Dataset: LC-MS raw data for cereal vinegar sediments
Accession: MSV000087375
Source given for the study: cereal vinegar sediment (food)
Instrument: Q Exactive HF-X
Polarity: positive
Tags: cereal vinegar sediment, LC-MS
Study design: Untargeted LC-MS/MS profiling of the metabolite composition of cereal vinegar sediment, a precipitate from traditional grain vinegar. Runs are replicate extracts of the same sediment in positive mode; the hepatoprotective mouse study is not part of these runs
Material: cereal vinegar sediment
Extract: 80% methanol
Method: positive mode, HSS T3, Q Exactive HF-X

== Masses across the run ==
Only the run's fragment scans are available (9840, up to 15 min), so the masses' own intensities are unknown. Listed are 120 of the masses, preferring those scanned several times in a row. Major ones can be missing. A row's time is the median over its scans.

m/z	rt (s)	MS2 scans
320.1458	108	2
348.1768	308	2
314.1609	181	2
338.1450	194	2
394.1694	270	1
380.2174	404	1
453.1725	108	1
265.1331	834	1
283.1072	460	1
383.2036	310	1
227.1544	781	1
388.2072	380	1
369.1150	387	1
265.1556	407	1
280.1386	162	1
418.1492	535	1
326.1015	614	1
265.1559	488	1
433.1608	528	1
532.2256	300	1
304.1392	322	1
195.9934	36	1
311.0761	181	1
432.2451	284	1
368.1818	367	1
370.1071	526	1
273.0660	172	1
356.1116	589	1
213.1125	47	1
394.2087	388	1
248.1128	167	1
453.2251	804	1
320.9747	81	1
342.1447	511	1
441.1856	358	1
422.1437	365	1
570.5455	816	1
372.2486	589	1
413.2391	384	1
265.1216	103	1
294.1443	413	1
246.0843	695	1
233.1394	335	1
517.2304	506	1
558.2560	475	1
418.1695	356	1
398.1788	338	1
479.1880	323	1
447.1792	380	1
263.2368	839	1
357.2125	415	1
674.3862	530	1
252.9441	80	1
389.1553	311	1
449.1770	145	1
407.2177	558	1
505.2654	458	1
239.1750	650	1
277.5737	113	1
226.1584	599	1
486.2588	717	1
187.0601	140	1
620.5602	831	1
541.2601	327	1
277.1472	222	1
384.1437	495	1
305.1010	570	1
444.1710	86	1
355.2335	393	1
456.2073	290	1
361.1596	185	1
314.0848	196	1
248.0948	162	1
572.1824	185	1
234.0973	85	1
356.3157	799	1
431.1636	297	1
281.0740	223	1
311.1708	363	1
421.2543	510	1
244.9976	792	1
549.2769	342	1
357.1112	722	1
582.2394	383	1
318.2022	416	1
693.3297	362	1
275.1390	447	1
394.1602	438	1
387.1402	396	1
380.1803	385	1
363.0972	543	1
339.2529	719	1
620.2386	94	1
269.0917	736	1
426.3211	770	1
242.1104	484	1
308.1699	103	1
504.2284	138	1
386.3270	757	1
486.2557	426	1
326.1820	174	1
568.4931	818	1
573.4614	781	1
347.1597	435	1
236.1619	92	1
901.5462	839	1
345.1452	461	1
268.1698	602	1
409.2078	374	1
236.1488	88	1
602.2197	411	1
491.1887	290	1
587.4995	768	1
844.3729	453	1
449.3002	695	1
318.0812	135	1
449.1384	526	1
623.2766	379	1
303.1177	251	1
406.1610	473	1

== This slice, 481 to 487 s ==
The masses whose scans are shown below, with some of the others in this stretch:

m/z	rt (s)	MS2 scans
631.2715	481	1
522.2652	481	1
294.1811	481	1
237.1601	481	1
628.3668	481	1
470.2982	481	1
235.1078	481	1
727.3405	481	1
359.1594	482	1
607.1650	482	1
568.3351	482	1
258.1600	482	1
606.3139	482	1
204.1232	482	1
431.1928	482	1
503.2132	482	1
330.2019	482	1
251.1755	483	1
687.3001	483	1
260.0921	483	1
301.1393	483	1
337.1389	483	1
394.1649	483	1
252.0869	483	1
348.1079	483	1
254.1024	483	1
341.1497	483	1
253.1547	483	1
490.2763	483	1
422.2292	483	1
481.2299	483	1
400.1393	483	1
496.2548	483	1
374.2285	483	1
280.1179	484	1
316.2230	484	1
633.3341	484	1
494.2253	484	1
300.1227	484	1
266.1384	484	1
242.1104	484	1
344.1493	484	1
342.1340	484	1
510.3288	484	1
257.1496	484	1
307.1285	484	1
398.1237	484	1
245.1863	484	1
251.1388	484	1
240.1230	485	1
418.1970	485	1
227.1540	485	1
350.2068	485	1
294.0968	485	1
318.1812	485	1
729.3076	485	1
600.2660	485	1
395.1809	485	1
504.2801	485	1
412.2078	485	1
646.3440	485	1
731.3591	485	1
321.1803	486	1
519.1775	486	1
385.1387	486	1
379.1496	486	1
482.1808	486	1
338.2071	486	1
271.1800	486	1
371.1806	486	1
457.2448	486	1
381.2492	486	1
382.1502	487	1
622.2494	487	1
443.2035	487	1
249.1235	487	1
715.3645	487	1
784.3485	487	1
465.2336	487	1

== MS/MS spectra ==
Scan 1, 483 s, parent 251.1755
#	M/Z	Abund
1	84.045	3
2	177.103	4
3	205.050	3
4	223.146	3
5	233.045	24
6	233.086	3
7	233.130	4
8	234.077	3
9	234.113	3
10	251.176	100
Precursor loses C2H4 to 223.146. Fragments with one fitting formula: 84.045 C4H6NO+.

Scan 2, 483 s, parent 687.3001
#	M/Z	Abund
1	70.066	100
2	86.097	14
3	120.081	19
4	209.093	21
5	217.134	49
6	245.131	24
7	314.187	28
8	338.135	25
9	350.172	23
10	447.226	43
Fragments with one fitting formula: 120.081 C8H10N+, 86.097 C5H12N+, 70.066 C4H8N+. Commonly read as 120.081 (phenylalanine immonium), 70.066 (proline immonium), though other structures fit.

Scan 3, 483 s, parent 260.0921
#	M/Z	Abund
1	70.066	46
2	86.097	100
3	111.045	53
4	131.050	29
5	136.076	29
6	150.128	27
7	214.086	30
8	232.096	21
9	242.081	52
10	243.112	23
Ion formula C14H14NO4+; adduct and structure open.

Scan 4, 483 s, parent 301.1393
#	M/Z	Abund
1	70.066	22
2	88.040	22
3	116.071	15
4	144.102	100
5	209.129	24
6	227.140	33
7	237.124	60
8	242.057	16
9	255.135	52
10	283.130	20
C13H21N2O6+; most likely C13H20N2O6 as [M+H]+. No structure assigned. Likely class: Carboxylic acids and derivatives.
Assigned peaks:
  m/z 283.130 C13H19N2O5+ (H2O lost)
  m/z 255.135 C12H19N2O4+ (CH2O2 lost)
  m/z 237.124 C12H17N2O3+ (CH2O2 + H2O lost)
  m/z 227.140 C11H19N2O3+ (C2H2O3 lost)
  m/z 209.129 C11H17N2O2+ (C2H4O4 lost)
  m/z 144.102 C7H14NO2+ (C6H7NO4 lost)
  m/z 116.071 C5H10NO2+ (C8H11NO4 lost)
  m/z 88.040 C3H6NO2+
  m/z 70.066 C4H8N+

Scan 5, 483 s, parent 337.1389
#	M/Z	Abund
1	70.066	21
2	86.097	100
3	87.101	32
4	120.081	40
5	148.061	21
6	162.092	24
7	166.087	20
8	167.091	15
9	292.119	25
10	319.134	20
Tentative composition C16H21N2O6+.
Assigned peaks:
  m/z 292.119 C15H18NO5+ (CH3NO lost)
  m/z 166.087 C9H12NO2+ (C7H9NO4 lost)
  m/z 162.092 C10H12NO+ (C6H9NO5 lost)
  m/z 148.061 C5H10NO4+ (C11H11NO2 lost)
  m/z 120.081 C8H10N+
  m/z 86.097 C5H12N+
  m/z 70.066 C4H8N+

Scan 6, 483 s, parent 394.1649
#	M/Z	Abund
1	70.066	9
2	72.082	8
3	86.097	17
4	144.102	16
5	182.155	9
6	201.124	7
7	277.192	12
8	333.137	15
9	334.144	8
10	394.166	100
Fragments with one fitting formula: 144.102 C7H14NO2+, 86.097 C5H12N+, 72.082 C4H10N+, 70.066 C4H8N+. Commonly read as 86.097 (leucine or isoleucine immonium), 70.066 (proline immonium), though other structures fit.

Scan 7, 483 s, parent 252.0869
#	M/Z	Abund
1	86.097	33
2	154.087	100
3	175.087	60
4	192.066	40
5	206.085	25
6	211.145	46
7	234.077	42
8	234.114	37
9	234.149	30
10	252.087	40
C12H14NO5+; most likely C12H13NO5 as [M+H]+. No structure assigned.
Assigned peaks:
  m/z 252.087 C12H14NO5+ (precursor)
  m/z 234.077 C12H12NO4+ (H2O lost)
  m/z 192.066 C10H10NO3+ (C2H4O2 lost)
  m/z 154.087 C8H12NO2+ (C4H2O3 lost)

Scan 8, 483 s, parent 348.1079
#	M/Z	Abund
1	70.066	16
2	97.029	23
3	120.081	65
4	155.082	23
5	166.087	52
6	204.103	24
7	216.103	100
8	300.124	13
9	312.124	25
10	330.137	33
C17H18NO7+; most likely C17H17NO7 as [M+H]+. No structure assigned.
Assigned peaks:
  m/z 216.103 C13H14NO2+ (C4H4O5 lost)
  m/z 204.103 C12H14NO2+ (C5H4O5 lost)
  m/z 166.087 C9H12NO2+ (C8H6O5 lost)
  m/z 120.081 C8H10N+
  m/z 97.029 C5H5O2+
  m/z 70.066 C4H8N+

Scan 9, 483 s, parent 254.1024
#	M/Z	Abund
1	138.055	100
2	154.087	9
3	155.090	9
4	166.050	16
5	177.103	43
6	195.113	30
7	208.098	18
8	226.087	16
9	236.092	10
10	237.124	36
C12H16NO5+; most likely C12H15NO5 as [M+H]+. No structure assigned.
Assigned peaks:
  m/z 208.098 C11H14NO3+ (CH2O2 lost)
  m/z 166.050 C8H8NO3+ (C4H8O2 lost)
  m/z 154.087 C8H12NO2+ (C4H4O3 lost)
  m/z 138.055 C7H8NO2+ (C5H8O3 lost)

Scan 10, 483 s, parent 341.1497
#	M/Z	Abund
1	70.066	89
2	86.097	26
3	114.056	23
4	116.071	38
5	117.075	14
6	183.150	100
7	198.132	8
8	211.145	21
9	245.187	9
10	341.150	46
Tentative formulas, best first: C19H21N2O4+ 0.66. Top candidate: [M+H]+ of C19H20N2O4. Assuming C19H21N2O4+: fragments: 116.071 C5H10NO2+, 114.056 C5H8NO2+, 86.097 C5H12N+, 70.066 C4H8N+.

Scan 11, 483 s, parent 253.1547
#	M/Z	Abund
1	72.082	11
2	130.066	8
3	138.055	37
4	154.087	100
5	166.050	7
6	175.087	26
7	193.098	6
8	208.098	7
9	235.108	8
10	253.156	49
Tentative composition C13H21N2O3+.
Assigned peaks:
  m/z 253.156 C13H21N2O3+ (precursor)
  m/z 208.098 C11H14NO3+ (C2H7N lost)
  m/z 193.098 C10H13N2O2+ (C3H8O lost)
  m/z 175.087 C10H11N2O+
  m/z 166.050 C8H8NO3+ (C5H13N lost)
  m/z 154.087 C8H12NO2+ (C5H9NO lost)
  m/z 138.055 C7H8NO2+ (C6H13NO lost)
  m/z 130.066 C9H8N+
  m/z 72.082 C4H10N+ (C9H11NO3 lost)

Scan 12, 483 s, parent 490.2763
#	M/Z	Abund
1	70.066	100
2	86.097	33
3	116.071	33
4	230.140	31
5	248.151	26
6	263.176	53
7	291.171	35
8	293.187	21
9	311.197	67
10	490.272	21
Fragments with one fitting formula: 116.071 C5H10NO2+, 86.097 C5H12N+, 70.066 C4H8N+. Commonly read as 86.097 (leucine or isoleucine immonium), 70.066 (proline immonium), though other structures fit.

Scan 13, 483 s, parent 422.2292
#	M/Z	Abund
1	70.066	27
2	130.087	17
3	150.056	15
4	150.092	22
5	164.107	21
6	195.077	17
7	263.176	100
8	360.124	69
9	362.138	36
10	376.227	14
Precursor loses CH2O2 to 376.227. Fragments with one fitting formula: 150.092 C9H12NO+, 130.087 C6H12NO2+, 70.066 C4H8N+. Commonly read as 70.066 (proline immonium), though other structures fit.

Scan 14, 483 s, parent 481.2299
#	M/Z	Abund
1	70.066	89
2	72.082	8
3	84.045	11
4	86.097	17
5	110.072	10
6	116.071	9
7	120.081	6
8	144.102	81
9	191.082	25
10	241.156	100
Fragments with one fitting formula: 144.102 C7H14NO2+, 120.081 C8H10N+, 116.071 C5H10NO2+, 110.072 C5H8N3+, 86.097 C5H12N+, 84.045 C4H6NO+, 72.082 C4H10N+. Commonly read as 86.097 (leucine or isoleucine immonium), though other structures fit.

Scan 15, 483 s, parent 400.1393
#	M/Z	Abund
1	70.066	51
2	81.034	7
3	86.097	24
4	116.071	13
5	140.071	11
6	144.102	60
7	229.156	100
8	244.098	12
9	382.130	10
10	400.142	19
Precursor loses H2O to 382.130. Fragments with one fitting formula: 144.102 C7H14NO2+, 140.071 C7H10NO2+, 116.071 C5H10NO2+, 86.097 C5H12N+, 81.034 C5H5O+, 70.066 C4H8N+. Commonly read as 86.097 (leucine or isoleucine immonium), 70.066 (proline immonium), though other structures fit.

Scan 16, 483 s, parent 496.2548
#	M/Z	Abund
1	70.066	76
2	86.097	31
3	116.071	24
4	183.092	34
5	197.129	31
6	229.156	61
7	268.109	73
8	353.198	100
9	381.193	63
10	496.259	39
Fragments with one fitting formula: 116.071 C5H10NO2+, 86.097 C5H12N+, 70.066 C4H8N+. Commonly read as 86.097 (leucine or isoleucine immonium), 70.066 (proline immonium), though other structures fit.

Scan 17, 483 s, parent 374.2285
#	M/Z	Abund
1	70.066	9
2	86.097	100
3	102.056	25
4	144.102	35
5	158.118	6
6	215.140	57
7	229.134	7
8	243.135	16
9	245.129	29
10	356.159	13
C17H32N3O6+; most likely C17H31N3O6 as [M+H]+. No structure assigned.
Assigned peaks:
  m/z 245.129 C14H17N2O2+
  m/z 243.135 C11H19N2O4+ (C6H13NO2 lost)
  m/z 229.134 C14H17N2O+
  m/z 215.140 C10H19N2O3+ (C7H13NO3 lost)
  m/z 158.118 C8H16NO2+
  m/z 144.102 C7H14NO2+
  m/z 102.056 C4H8NO2+
  m/z 86.097 C5H12N+
  m/z 70.066 C4H8N+

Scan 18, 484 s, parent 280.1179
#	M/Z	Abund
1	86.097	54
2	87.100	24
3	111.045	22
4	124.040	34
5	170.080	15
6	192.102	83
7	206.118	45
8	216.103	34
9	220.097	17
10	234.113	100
C14H18NO5+; most likely C14H17NO5 as [M+H]+. No structure assigned.
Assigned peaks:
  m/z 234.113 C13H16NO3+ (CH2O2 lost)
  m/z 220.097 C12H14NO3+ (C2H4O2 lost)
  m/z 216.103 C13H14NO2+ (CH2O2 + H2O lost)
  m/z 206.118 C12H16NO2+ (C2H2O3 lost)
  m/z 192.102 C11H14NO2+ (C3H4O3 lost)
  m/z 124.040 C6H6NO2+ (C8H12O3 lost)
  m/z 111.045 C6H7O2+ (C8H11NO3 lost)
  m/z 86.097 C5H12N+ (C9H6O5 lost)

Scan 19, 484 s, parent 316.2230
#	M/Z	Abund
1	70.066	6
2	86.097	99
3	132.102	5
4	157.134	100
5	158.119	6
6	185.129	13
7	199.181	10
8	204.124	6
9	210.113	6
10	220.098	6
C15H30N3O4+; most likely C15H29N3O4 as [M+H]+. No structure assigned.
Assigned peaks:
  m/z 204.124 C9H18NO4+ (C6H12N2 lost)
  m/z 199.181 C11H23N2O+ (C4H7NO3 lost)
  m/z 185.129 C9H17N2O2+ (C6H13NO2 lost)
  m/z 158.119 C8H16NO2+ (C7H14N2O2 lost)
  m/z 157.134 C8H17N2O+ (C7H13NO3 lost)
  m/z 132.102 C6H14NO2+ (C9H16N2O2 lost)
  m/z 86.097 C5H12N+
  m/z 70.066 C4H8N+
Possible structures for C15H29N3O4 [M+H]+ (probability):
  8% Ala-Ile-Ile, CCC(C)C(NC(=O)C(NC(=O)C(C)N)C(C)CC)C(=O)O
  6% Ala-Ile-Leu, CCC(C)C(NC(=O)C(C)N)C(=O)NC(CC(C)C)C(=O)O
  5% Ala-Leu-Ile, CCC(C)C(NC(=O)C(CC(C)C)NC(=O)C(C)N)C(=O)O
  3% Ala-Leu-Leu, CC(C)CC(NC(=O)C(CC(C)C)NC(=O)C(C)N)C(=O)O
  78% something else

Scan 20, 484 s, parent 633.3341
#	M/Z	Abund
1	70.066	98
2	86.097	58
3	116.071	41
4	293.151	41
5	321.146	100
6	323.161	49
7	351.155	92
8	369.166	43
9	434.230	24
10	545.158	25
Fragments with one fitting formula: 116.071 C5H10NO2+, 86.097 C5H12N+, 70.066 C4H8N+. Commonly read as 86.097 (leucine or isoleucine immonium), 70.066 (proline immonium), though other structures fit.

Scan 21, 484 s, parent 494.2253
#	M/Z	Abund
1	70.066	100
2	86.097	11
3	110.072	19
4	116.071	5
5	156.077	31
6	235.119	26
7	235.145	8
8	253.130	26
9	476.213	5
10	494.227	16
Tentative composition C22H32N5O8+.
Assigned peaks:
  m/z 494.227 C22H32N5O8+ (precursor)
  m/z 235.145 C13H19N2O2+
  m/z 156.077 C6H10N3O2+
  m/z 116.071 C5H10NO2+
  m/z 110.072 C5H8N3+
  m/z 86.097 C5H12N+
  m/z 70.066 C4H8N+

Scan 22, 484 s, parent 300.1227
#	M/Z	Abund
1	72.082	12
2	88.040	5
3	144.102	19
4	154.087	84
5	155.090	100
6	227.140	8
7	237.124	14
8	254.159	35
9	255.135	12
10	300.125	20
Tentative composition C17H18NO4+. This ion alone may not settle the call. Much of the strong signal is not assigned to this ion.

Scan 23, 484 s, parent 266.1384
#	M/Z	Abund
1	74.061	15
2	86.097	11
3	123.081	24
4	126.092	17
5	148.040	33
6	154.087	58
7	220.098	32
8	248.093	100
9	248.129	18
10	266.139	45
Ion formula C14H20NO4+; adduct and structure open.
Assigned peaks:
  m/z 266.139 C14H20NO4+ (precursor)
  m/z 248.129 C14H18NO3+ (H2O lost)
  m/z 220.098 C12H14NO3+ (C2H6O lost)
  m/z 154.087 C8H12NO2+ (C6H8O2 lost)
  m/z 148.040 C8H6NO2+ (C6H14O2 lost)
  m/z 126.092 C7H12NO+ (C7H8O3 lost)
  m/z 123.081 C8H11O+ (C6H9NO3 lost)
  m/z 86.097 C5H12N+ (C9H8O4 lost)
  m/z 74.061 C3H8NO+ (C11H12O3 lost)

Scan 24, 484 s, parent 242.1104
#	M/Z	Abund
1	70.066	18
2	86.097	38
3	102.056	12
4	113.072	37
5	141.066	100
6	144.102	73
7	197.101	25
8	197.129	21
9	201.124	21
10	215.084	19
Fragments with one fitting formula: 144.102 C7H14NO2+, 113.072 C5H9N2O+, 102.056 C4H8NO2+, 86.097 C5H12N+, 70.066 C4H8N+. Commonly read as 86.097 (leucine or isoleucine immonium), 70.066 (proline immonium), though other structures fit.

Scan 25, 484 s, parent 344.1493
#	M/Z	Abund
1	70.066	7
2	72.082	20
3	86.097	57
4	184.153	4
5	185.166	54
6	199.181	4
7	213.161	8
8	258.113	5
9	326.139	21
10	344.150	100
Ion formula C19H22NO5+; adduct and structure open. This scan alone may not settle the call.
Assigned peaks:
  m/z 344.150 C19H22NO5+ (precursor)
  m/z 326.139 C19H20NO4+ (H2O lost)
  m/z 258.113 C15H16NO3+ (C4H6O2 lost)
  m/z 86.097 C5H12N+
  m/z 72.082 C4H10N+
  m/z 70.066 C4H8N+
Possible structures for C19H21NO5 [M+H]+ (probability):
  7% Citridone B, CC(O)C1(C)OC(O)C2(C)c3c(ncc(-c4ccccc4)c3O)OC12
  4% CC1=CC2(C)C(O)=C(C)C(=O)N2C2=CC(=O)C=C3C(O)C(C)C1C32O
  89% something else

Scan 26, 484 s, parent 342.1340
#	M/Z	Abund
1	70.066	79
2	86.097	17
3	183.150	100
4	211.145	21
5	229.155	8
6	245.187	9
Tentative composition C19H20NO5+. This scan alone may not settle the call. Much of the strong signal is not assigned to this ion.

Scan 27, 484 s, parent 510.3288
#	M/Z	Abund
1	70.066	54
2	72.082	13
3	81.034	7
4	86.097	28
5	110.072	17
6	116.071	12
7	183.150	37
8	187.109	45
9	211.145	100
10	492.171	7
C25H44N5O6+; most likely C25H43N5O6 as [M+H]+. No structure assigned. Likely class: Polypeptides.
Assigned peaks:
  m/z 211.145 C11H19N2O2+
  m/z 187.109 C8H15N2O3+
  m/z 183.150 C10H19N2O+
  m/z 116.071 C5H10NO2+
  m/z 110.072 C5H8N3+
  m/z 86.097 C5H12N+
  m/z 81.034 C5H5O+
  m/z 72.082 C4H10N+
  m/z 70.066 C4H8N+

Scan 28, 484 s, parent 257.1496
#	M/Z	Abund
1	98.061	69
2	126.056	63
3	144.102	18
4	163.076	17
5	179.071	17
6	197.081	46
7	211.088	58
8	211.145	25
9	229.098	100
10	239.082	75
Tentative composition C12H21N2O4+.
Assigned peaks:
  m/z 211.145 C11H19N2O2+ (CH2O2 lost)
  m/z 197.081 C10H13O4+ (C2H8N2 lost)
  m/z 179.071 C10H11O3+
  m/z 163.076 C10H11O2+
  m/z 144.102 C7H14NO2+ (C5H7NO2 lost)
  m/z 126.056 C6H8NO2+ (C6H13NO2 lost)
  m/z 98.061 C5H8NO+ (C7H13NO3 lost)

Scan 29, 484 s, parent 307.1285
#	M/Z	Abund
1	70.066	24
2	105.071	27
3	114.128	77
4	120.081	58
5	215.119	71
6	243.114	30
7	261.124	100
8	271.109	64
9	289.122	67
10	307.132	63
C15H19N2O5+; most likely C15H18N2O5 as [M+H]+. No structure assigned.
Assigned peaks:
  m/z 307.132 C15H19N2O5+ (precursor)
  m/z 271.109 C15H15N2O3+ (2 H2O lost)
  m/z 261.124 C14H17N2O3+ (CH2O2 lost)
  m/z 243.114 C14H15N2O2+ (CH2O2 + H2O lost)
  m/z 215.119 C13H15N2O+ (C2H4O4 lost)
  m/z 120.081 C8H10N+ (C7H9NO5 lost)
  m/z 105.071 C8H9+
  m/z 70.066 C4H8N+

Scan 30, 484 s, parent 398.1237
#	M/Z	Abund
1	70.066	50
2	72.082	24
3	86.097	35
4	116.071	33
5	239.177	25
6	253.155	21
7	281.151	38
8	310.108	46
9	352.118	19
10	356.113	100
Tentative composition C21H20NO7+.
Assigned peaks:
  m/z 356.113 C19H18NO6+ (C2H2O lost)
  m/z 310.108 C18H16NO4+ (C3H4O3 lost)
  m/z 116.071 C5H10NO2+
  m/z 86.097 C5H12N+
  m/z 72.082 C4H10N+
  m/z 70.066 C4H8N+

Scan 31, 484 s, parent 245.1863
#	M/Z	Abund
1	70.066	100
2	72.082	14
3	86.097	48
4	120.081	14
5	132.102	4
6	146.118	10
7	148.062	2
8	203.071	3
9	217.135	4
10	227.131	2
C12H25N2O3+; most likely C12H24N2O3 as [M+H]+. No structure assigned. This scan alone may not settle the call.
Assigned peaks:
  m/z 146.118 C7H16NO2+ (C5H9NO lost)
  m/z 132.102 C6H14NO2+ (C6H11NO lost)
  m/z 120.081 C8H10N+
  m/z 86.097 C5H12N+ (C7H13NO3 lost)
  m/z 72.082 C4H10N+ (C8H15NO3 lost)
  m/z 70.066 C4H8N+ (C8H17NO3 lost)
Possible structures for C12H24N2O3 [M+H]+ (probability):
  6% Isoleucylisoleucine, CCC(C)C(N)C(=O)NC(C(=O)O)C(C)CC
  4% H-Leu-Ile-OH, CCC(C)C(NC(=O)C(N)CC(C)C)C(=O)O
  4% Leucylleucine, CC(C)CC(N)C(=O)NC(CC(C)C)C(=O)O
  3% H-Ile-Leu-OH, CCC(C)C(N)C(=O)NC(CC(C)C)C(=O)O
  83% something else

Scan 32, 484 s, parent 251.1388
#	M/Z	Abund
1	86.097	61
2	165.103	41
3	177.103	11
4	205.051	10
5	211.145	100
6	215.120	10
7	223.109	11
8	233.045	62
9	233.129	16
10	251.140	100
C13H19N2O3+; most likely C13H18N2O3 as [M+H]+. No structure assigned.
Assigned peaks:
  m/z 251.140 C13H19N2O3+ (precursor)
  m/z 233.129 C13H17N2O2+ (H2O lost)
  m/z 223.109 C11H15N2O3+ (C2H4 lost)
  m/z 215.120 C13H15N2O+ (2 H2O lost)
  m/z 177.103 C10H13N2O+ (C3H6O2 lost)
  m/z 165.103 C9H13N2O+ (C4H6O2 lost)
  m/z 86.097 C5H12N+ (C8H7NO3 lost)

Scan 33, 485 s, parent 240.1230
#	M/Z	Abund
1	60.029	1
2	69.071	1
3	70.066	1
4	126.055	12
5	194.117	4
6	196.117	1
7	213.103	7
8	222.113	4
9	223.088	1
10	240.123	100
C12H18NO4+; most likely C12H17NO4 as [M+H]+. No structure assigned.
Assigned peaks:
  m/z 240.123 C12H18NO4+ (precursor)
  m/z 222.113 C12H16NO3+ (H2O lost)
  m/z 126.055 C6H8NO2+ (C6H10O2 lost)
  m/z 70.066 C4H8N+ (C8H10O4 lost)
  m/z 69.071 C5H9+ (C7H9NO4 lost)

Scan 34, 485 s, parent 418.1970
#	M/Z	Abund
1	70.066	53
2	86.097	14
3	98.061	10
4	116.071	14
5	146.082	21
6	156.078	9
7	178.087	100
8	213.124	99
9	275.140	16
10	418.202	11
C21H28N3O6+; most likely C21H27N3O6 as [M+H]+. No structure assigned.
Assigned peaks:
  m/z 418.202 C21H28N3O6+ (precursor)
  m/z 275.140 C15H19N2O3+ (C6H9NO3 lost)
  m/z 213.124 C10H17N2O3+
  m/z 178.087 C10H12NO2+
  m/z 156.078 C6H10N3O2+
  m/z 146.082 C6H12NO3+
  m/z 116.071 C5H10NO2+
  m/z 98.061 C5H8NO+
  m/z 86.097 C5H12N+
  m/z 70.066 C4H8N+

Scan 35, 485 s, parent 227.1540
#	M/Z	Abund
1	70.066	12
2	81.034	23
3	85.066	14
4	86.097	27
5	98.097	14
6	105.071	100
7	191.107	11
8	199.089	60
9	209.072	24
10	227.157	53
Fragments with one fitting formula: 105.071 C8H9+, 98.097 C6H12N+, 86.097 C5H12N+, 70.066 C4H8N+. Commonly read as 86.097 (leucine or isoleucine immonium), though other structures fit.

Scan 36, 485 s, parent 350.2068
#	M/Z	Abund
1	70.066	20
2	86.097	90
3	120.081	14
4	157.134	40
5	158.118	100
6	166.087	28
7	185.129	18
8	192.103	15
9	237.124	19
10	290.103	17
[M+H]+ of C18H27N3O4; a weak lead is Ile-Ala-Phe, CCC(C)C(N)C(=O)NC(C)C(=O)NC(Cc1ccccc1)C(=O)O or something close to it.
Assigned peaks:
  m/z 237.124 C12H17N2O3+ (C6H11NO lost)
  m/z 192.103 C11H14NO2+ (C7H14N2O2 lost)
  m/z 185.129 C9H17N2O2+ (C9H11NO2 lost)
  m/z 166.087 C9H12NO2+ (C9H16N2O2 lost)
  m/z 158.118 C8H16NO2+ (C10H12N2O2 lost)
  m/z 157.134 C8H17N2O+ (C10H11NO3 lost)
  m/z 120.081 C8H10N+
  m/z 86.097 C5H12N+
  m/z 70.066 C4H8N+

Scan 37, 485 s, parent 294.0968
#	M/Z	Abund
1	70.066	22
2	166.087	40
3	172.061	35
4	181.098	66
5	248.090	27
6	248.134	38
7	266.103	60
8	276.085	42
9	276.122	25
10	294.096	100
Precursor loses CO to 266.103.

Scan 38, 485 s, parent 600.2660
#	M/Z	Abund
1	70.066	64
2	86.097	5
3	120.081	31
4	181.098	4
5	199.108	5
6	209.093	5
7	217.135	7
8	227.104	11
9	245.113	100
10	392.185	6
C29H38N5O9+; most likely C29H37N5O9 as [M+H]+. No structure assigned.
Assigned peaks:
  m/z 245.113 C10H17N2O5+
  m/z 227.104 C10H15N2O4+
  m/z 217.135 C13H17N2O+
  m/z 209.093 C10H13N2O3+
  m/z 199.108 C9H15N2O3+
  m/z 120.081 C8H10N+
  m/z 86.097 C5H12N+
  m/z 70.066 C4H8N+
Possible structures for C29H37N5O9 [M+H]+ (probability):
  15% O=C(O)CCC(NC(=O)C1CCCN1C(=O)C(Cc1ccccc1)NC(=O)C1CCCN1C(=O)C1CCC(=O)N1)C(=O)O (in silico)
  85% something else

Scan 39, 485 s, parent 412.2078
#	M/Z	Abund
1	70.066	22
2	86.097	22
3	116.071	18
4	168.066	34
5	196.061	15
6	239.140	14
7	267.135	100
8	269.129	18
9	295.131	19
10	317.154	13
C19H30N3O7+; most likely C19H29N3O7 as [M+H]+. No structure assigned.
Assigned peaks:
  m/z 295.131 C14H19N2O5+ (C5H11NO2 lost)
  m/z 269.129 C16H17N2O2+
  m/z 267.135 C13H19N2O4+ (C6H11NO3 lost)
  m/z 239.140 C12H19N2O3+ (C7H11NO4 lost)
  m/z 196.061 C9H10NO4+
  m/z 168.066 C8H10NO3+
  m/z 116.071 C5H10NO2+
  m/z 86.097 C5H12N+
  m/z 70.066 C4H8N+

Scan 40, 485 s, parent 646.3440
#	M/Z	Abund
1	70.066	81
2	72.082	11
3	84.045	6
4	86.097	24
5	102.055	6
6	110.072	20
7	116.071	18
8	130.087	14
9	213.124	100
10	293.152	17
C32H48N5O9+; most likely C32H47N5O9 as [M+H]+. No structure assigned.
Assigned peaks:
  m/z 293.152 C15H21N2O4+
  m/z 213.124 C10H17N2O3+
  m/z 130.087 C6H12NO2+
  m/z 116.071 C5H10NO2+
  m/z 110.072 C5H8N3+
  m/z 102.055 C4H8NO2+
  m/z 86.097 C5H12N+
  m/z 84.045 C4H6NO+
  m/z 72.082 C4H10N+
  m/z 70.066 C4H8N+

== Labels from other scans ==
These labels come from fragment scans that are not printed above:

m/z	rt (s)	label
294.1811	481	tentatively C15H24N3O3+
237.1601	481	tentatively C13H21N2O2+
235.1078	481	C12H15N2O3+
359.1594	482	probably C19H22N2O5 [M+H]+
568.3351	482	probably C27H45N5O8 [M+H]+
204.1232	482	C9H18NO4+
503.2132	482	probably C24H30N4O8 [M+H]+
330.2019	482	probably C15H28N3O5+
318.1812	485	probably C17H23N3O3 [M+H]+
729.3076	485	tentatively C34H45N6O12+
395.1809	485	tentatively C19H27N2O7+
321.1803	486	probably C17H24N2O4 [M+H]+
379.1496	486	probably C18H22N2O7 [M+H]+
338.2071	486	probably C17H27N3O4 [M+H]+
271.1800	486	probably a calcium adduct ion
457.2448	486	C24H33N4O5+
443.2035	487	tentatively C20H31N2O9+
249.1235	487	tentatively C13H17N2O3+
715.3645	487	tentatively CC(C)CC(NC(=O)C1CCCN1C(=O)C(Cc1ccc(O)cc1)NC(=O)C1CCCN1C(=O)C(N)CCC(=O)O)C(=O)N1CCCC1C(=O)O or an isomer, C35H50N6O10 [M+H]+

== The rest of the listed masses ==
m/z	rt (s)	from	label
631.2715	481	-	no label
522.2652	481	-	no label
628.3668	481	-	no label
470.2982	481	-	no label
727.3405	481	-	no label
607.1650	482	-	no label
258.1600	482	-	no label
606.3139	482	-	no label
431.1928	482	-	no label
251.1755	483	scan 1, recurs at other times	no label (perhaps background, or a peak's tail)
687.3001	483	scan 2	no label
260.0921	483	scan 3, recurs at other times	probably C14H14NO4+ (perhaps background, or a peak's tail)
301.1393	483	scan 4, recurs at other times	probably C13H20N2O6 [M+H]+ (perhaps background, or a peak's tail)
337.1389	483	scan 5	tentatively C16H21N2O6+
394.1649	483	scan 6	no label
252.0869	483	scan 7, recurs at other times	probably C12H13NO5 [M+H]+ (perhaps background, or a peak's tail)
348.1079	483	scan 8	probably C17H17NO7 [M+H]+
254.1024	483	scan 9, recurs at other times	probably C12H15NO5 [M+H]+ (perhaps background, or a peak's tail)
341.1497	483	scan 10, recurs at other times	no label (perhaps background, or a peak's tail)
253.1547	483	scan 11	tentatively C13H21N2O3+
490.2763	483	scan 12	no label
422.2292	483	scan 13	no label
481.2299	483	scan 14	no label
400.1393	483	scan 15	no label
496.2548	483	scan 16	no label
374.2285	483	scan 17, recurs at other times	probably C17H31N3O6 [M+H]+ (perhaps background, or a peak's tail)
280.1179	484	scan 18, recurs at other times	probably C14H17NO5 [M+H]+ (perhaps background, or a peak's tail)
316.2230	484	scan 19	probably C15H29N3O4 [M+H]+
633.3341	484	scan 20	no label
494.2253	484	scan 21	tentatively C22H32N5O8+
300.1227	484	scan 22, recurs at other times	tentatively C17H18NO4+ (the spectrum may be mixed) (perhaps background, or a peak's tail)
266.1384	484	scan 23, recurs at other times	C14H20NO4+ (perhaps background, or a peak's tail)
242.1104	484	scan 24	no label
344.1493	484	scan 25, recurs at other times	probably C19H22NO5+ (perhaps background, or a peak's tail)
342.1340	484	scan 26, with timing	probably [M+H-NH3]+ of the molecule that gives 359.1594 (C19H22N2O5)
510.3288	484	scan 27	probably C25H43N5O6 [M+H]+
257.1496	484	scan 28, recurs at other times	tentatively C12H21N2O4+ (perhaps background, or a peak's tail)
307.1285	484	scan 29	probably C15H18N2O5 [M+H]+
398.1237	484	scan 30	tentatively C21H20NO7+
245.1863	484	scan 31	probably C12H24N2O3 [M+H]+
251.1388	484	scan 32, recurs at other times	probably C13H18N2O3 [M+H]+ (perhaps background, or a peak's tail)
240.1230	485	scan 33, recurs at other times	probably C12H17NO4 [M+H]+ (perhaps background, or a peak's tail)
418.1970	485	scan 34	probably C21H27N3O6 [M+H]+
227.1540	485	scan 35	no label
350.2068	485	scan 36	tentatively Ile-Ala-Phe or an isomer, C18H27N3O4 [M+H]+
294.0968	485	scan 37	no label
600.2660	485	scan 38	probably C29H37N5O9 [M+H]+
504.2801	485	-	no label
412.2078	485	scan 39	probably C19H29N3O7 [M+H]+
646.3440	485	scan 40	probably C32H47N5O9 [M+H]+
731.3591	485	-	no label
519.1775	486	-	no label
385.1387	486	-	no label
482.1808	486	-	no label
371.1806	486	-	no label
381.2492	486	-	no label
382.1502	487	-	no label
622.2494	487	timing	probably [M+Na]+ of the molecule that gives 600.2660 (C29H37N5O9)
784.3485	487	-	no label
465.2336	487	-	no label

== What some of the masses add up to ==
- At 482 s, 2 masses probably come from one molecule, C19H22N2O5: 359.1594 [M+H]+ and 342.1340 [M+H-NH3]+.
- At 485 s, 2 masses probably come from one molecule, C29H37N5O9: 600.2660 [M+H]+ and 622.2494 [M+Na]+.